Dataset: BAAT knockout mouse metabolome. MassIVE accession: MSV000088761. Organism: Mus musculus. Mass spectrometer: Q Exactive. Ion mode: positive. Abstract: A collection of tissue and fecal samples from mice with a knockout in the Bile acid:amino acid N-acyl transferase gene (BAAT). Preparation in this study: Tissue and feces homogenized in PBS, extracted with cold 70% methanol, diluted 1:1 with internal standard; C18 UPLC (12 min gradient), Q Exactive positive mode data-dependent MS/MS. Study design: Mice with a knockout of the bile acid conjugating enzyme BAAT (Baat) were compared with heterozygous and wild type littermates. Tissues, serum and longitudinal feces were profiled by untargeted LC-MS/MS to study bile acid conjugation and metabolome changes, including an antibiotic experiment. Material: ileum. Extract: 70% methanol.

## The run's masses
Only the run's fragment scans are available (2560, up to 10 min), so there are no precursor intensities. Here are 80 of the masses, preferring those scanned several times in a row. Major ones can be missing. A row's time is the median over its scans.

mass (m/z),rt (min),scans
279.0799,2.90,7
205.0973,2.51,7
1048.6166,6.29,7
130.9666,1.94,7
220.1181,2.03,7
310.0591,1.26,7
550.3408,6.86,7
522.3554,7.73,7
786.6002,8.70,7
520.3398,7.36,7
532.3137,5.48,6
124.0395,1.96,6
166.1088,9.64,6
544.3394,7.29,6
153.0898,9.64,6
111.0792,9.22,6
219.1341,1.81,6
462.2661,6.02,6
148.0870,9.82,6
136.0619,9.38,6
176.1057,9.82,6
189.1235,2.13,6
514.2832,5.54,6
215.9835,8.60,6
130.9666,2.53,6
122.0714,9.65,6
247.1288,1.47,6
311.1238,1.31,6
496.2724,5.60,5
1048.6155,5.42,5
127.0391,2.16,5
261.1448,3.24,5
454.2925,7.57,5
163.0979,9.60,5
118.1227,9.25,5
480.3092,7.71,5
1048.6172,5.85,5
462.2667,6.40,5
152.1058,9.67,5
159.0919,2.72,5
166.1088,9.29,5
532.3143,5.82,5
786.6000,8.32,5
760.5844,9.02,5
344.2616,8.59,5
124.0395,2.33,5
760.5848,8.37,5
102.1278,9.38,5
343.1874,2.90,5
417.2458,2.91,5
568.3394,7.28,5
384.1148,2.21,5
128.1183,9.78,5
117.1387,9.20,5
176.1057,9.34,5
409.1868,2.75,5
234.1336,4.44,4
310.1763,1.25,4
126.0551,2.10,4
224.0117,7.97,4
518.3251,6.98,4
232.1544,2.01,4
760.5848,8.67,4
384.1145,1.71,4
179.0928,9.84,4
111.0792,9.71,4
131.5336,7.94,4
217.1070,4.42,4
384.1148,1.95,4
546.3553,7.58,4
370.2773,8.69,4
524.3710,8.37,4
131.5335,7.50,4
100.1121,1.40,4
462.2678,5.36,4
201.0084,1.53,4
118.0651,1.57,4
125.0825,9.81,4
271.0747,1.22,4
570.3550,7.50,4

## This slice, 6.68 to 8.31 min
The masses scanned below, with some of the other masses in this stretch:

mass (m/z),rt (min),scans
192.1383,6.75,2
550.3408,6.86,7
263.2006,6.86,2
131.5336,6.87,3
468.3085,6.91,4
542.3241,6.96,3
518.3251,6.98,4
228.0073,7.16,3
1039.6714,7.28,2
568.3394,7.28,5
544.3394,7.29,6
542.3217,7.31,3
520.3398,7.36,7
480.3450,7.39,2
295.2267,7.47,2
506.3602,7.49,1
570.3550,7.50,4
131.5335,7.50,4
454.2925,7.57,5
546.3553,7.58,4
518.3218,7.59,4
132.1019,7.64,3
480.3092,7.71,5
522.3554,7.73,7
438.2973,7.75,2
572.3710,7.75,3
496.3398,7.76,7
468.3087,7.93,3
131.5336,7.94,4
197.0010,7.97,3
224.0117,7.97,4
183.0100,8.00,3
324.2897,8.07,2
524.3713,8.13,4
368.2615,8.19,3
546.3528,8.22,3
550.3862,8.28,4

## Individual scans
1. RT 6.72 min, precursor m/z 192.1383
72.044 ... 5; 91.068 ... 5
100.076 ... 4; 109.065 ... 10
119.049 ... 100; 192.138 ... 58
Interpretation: Composition C12H18NO+; not identified further. (p = 1.00). Likely class: Benzene and substituted derivatives.
Annotated peaks: 72.044: C3H6NO+ loss of C9H12; 100.076: C5H10NO+ loss of C7H8; 109.065: C7H9O+ loss of C5H9N; 119.049: C8H7O+ loss of C4H11N; 192.138: C12H18NO+ precursor

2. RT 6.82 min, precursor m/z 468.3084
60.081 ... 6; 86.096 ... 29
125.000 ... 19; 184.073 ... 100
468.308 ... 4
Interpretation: lysophosphatidylcholine; LPC 14:0; C22H46NO7P; [M+H]+. The spectrum gives chain length, not branching or attachment site.
Annotated peaks: 60.081: C3H10N+; 86.096: C5H12N+; 125.000: C2H6O4P+; 184.073: C5H15NO4P+; 468.308: C22H47NO7P+ precursor

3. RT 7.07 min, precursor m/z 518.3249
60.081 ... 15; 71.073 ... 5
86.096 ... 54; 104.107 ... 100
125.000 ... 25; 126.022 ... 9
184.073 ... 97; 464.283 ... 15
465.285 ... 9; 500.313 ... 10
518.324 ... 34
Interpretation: lysophosphatidylcholine; LPC 18:3; C26H48NO7P; [M+H]+. The chain is known only by its carbons and double bonds.
Annotated peaks: 60.081: C3H10N+; 86.096: C5H12N+; 104.107: C5H14NO+; 125.000: C2H6O4P+; 184.073: C5H15NO4P+; 500.313: C26H47NO6P+ loss of H2O; 518.324: C26H49NO7P+ precursor

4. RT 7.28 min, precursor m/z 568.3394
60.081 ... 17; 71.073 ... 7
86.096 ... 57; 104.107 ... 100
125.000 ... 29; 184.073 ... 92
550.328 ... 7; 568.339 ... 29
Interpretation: [M+H]+ of LPC 22:6, C30H50NO7P (rule-based lipid annotation).
Annotated peaks: 60.081: C3H10N+; 86.096: C5H12N+; 104.107: C5H14NO+; 125.000: C2H6O4P+; 184.073: C5H15NO4P+; 550.328: C30H49NO6P+ loss of H2O; 568.339: C30H51NO7P+ precursor

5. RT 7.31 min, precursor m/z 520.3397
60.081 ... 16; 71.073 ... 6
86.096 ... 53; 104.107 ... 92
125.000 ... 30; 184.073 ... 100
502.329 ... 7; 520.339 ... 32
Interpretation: [M+H]+ of LPC 18:2, C26H50NO7P (rule-based lipid annotation).
Annotated peaks: 60.081: C3H10N+; 86.096: C5H12N+; 104.107: C5H14NO+; 125.000: C2H6O4P+; 184.073: C5H15NO4P+; 502.329: C26H49NO6P+ loss of H2O; 520.339: C26H51NO7P+ precursor

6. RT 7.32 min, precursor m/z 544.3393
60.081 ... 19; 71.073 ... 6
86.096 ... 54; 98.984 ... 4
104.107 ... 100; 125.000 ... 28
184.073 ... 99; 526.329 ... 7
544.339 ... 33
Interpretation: lysophosphatidylcholine; LPC 20:4; C28H50NO7P; [M+H]+.
Annotated peaks: 60.081: C3H10N+; 86.096: C5H12N+; 98.984: H4O4P+; 104.107: C5H14NO+; 125.000: C2H6O4P+; 184.073: C5H15NO4P+; 526.329: C28H49NO6P+ loss of H2O; 544.339: C28H51NO7P+ precursor

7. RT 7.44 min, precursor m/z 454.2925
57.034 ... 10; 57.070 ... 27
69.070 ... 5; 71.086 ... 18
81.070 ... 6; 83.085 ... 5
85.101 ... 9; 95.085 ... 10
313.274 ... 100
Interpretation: LPE 16:0, C21H44NO7P, [M+H]+; lysophosphatidylethanolamine by its class-specific fragments. The spectrum gives chain length, not branching or attachment site.
Annotated peaks: 57.034: C3H5O+; 57.070: C4H9+; 69.070: C5H9+; 71.086: C5H11+; 81.070: C6H9+; 83.085: C6H11+; 85.101: C6H13+; 95.085: C7H11+; 313.274: C19H37O3+ loss of C2H8NO4P

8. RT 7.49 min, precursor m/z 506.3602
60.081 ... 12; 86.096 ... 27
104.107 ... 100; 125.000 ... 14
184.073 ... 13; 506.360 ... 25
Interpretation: C26H53NO6P+; most likely C26H52NO6P as [M+H]+. No structure assigned. (p = 0.93). Likely class: Glycerophospholipids.
Annotated peaks: 60.081: C3H10N+; 86.096: C5H12N+; 104.107: C5H14NO+; 125.000: C2H6O4P+; 184.073: C5H15NO4P+; 506.360: C26H53NO6P+ precursor

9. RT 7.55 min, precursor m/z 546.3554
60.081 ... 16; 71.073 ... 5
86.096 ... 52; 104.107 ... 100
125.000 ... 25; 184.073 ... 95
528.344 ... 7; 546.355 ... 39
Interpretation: Level 3: LPC 20:3 | C28H52NO7P | [M+H]+. The chain is known only by its carbons and double bonds.
Annotated peaks: 60.081: C3H10N+; 86.096: C5H12N+; 104.107: C5H14NO+; 125.000: C2H6O4P+; 184.073: C5H15NO4P+; 528.344: C28H51NO6P+ loss of H2O; 546.355: C28H53NO7P+ precursor

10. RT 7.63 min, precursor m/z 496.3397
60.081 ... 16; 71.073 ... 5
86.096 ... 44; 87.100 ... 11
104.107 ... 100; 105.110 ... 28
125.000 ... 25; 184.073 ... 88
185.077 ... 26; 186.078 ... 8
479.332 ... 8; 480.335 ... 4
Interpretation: [M+H]+ of LPC 16:0, C24H50NO7P (rule-based lipid annotation).
Annotated peaks: 60.081: C3H10N+; 86.096: C5H12N+; 104.107: C5H14NO+; 125.000: C2H6O4P+; 184.073: C5H15NO4P+

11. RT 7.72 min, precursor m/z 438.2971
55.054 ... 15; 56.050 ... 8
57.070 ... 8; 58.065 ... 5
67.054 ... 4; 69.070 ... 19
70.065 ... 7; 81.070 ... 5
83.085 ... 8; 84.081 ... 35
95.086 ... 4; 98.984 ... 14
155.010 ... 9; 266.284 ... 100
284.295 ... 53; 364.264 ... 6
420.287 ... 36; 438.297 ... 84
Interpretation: Level 3: C21H44NO6P | [M+H]+ | LPE O-16:1 or isomer.
Annotated peaks: 81.070: C6H9+; 83.085: C6H11+; 84.081: C5H10N+; 95.086: C7H11+; 98.984: H4O4P+; 155.010: C3H8O5P+; 266.284: C18H36N+ loss of C3H9O6P; 284.295: C18H38NO+ loss of C3H7O5P; 420.287: C21H43NO5P+ loss of H2O; 438.297: C21H45NO6P+ precursor

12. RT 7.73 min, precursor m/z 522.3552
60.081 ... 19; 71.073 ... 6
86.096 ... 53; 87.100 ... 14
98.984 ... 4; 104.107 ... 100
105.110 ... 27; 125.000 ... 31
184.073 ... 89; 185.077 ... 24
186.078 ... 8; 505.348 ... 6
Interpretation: Lipid: LPC 18:1 (C26H52NO7P, [M+H]+). Double-bond position and branching are not determined.
Annotated peaks: 60.081: C3H10N+; 86.096: C5H12N+; 98.984: H4O4P+; 104.107: C5H14NO+; 125.000: C2H6O4P+; 184.073: C5H15NO4P+

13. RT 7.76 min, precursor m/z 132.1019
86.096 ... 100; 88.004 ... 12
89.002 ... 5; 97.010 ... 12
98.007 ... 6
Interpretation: C6H14NO2+; most likely C6H13NO2 as [M+H]+. No structure assigned. (p = 1.00). Likely class: Carboxylic acids and derivatives.
Annotated peaks: 86.096: C5H12N+ loss of CH2O2
Candidates for C6H13NO2 [M+H]+, with the chance of each: Leucine, CC(C)CC(N)C(=O)O 13%; Isoleucine, CCC(C)C(N)C(=O)O 6%; Norleucine, CCCCC(N)C(=O)O 4%; none of these 77%

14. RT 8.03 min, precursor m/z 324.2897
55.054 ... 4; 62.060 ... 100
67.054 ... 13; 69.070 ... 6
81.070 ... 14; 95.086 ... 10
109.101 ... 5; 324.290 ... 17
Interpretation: Lipid NAE 18:2 (C20H37NO2, [M+H]+); chains and positions are not fixed. (p = 0.99).
Annotated peaks: 55.054: C4H7+; 62.060: C2H8NO+; 67.054: C5H7+; 69.070: C5H9+; 81.070: C6H9+; 95.086: C7H11+; 109.101: C8H13+; 324.290: C20H38NO2+ precursor

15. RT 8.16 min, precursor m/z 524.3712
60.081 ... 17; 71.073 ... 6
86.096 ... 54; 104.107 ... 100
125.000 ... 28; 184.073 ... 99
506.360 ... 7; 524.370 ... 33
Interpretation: LPC 18:0, C26H54NO7P, [M+H]+; lysophosphatidylcholine by its class-specific fragments. Branching and the place of the chain on the backbone are not determined.
Annotated peaks: 60.081: C3H10N+; 86.096: C5H12N+; 104.107: C5H14NO+; 125.000: C2H6O4P+; 184.073: C5H15NO4P+; 506.360: C26H53NO6P+ loss of H2O; 524.370: C26H55NO7P+ precursor

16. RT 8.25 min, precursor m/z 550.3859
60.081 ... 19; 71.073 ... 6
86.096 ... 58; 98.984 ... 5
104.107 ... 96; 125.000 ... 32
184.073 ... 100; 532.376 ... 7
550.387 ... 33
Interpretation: Level 3: LPC 20:1 | C28H56NO7P | [M+H]+. The chain is known only by its carbons and double bonds.
Annotated peaks: 60.081: C3H10N+; 86.096: C5H12N+; 98.984: H4O4P+; 104.107: C5H14NO+; 125.000: C2H6O4P+; 184.073: C5H15NO4P+; 532.376: C28H55NO6P+ loss of H2O; 550.387: C28H57NO7P+ precursor

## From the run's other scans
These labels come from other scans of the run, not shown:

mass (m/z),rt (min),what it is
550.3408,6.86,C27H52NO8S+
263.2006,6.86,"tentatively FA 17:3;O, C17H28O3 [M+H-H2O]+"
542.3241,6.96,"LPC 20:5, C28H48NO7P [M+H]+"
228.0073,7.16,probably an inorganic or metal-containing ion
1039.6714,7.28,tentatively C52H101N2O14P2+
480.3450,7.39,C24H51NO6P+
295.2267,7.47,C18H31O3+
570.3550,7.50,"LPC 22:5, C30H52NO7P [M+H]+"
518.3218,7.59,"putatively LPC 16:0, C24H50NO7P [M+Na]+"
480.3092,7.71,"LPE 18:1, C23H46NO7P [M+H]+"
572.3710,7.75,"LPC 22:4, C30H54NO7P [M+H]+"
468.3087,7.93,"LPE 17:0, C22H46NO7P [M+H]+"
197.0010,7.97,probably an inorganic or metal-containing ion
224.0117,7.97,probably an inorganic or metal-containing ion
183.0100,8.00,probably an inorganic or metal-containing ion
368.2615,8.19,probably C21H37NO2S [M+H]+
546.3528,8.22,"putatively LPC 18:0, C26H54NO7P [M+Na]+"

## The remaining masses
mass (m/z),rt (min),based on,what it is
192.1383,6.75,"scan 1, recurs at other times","C12H18NO+ (perhaps background, or a peak's tail)"
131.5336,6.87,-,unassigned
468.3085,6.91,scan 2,"LPC 14:0, C22H46NO7P [M+H]+"
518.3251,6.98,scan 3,"LPC 18:3, C26H48NO7P [M+H]+"
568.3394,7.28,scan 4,"LPC 22:6, C30H50NO7P [M+H]+"
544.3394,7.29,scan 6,"LPC 20:4, C28H50NO7P [M+H]+"
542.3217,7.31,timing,probably [M+Na]+ of the molecule that gives 520.3398 (LPC 18:2)
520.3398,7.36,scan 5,"LPC 18:2, C26H50NO7P [M+H]+"
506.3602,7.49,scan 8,probably C26H52NO6P [M+H]+
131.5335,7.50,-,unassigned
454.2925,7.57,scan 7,"LPE 16:0, C21H44NO7P [M+H]+"
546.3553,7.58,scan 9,"LPC 20:3, C28H52NO7P [M+H]+"
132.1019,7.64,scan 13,probably C6H13NO2 [M+H]+
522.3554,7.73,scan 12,"LPC 18:1, C26H52NO7P [M+H]+"
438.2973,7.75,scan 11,"tentatively LPE O-16:1 or an isomer, C21H44NO6P [M+H]+"
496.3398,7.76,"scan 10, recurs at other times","LPC 16:0, C24H50NO7P [M+H]+ (perhaps background, or a peak's tail)"
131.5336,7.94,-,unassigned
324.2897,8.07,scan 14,"NAE 18:2, C20H37NO2 [M+H]+"
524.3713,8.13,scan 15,"LPC 18:0, C26H54NO7P [M+H]+"
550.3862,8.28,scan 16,"LPC 20:1, C28H56NO7P [M+H]+"

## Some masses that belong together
- At 7.36 min, 2 masses probably come from one molecule, LPC 18:2 (C26H50NO7P): 520.3398 [M+H]+ and 542.3217 [M+Na]+.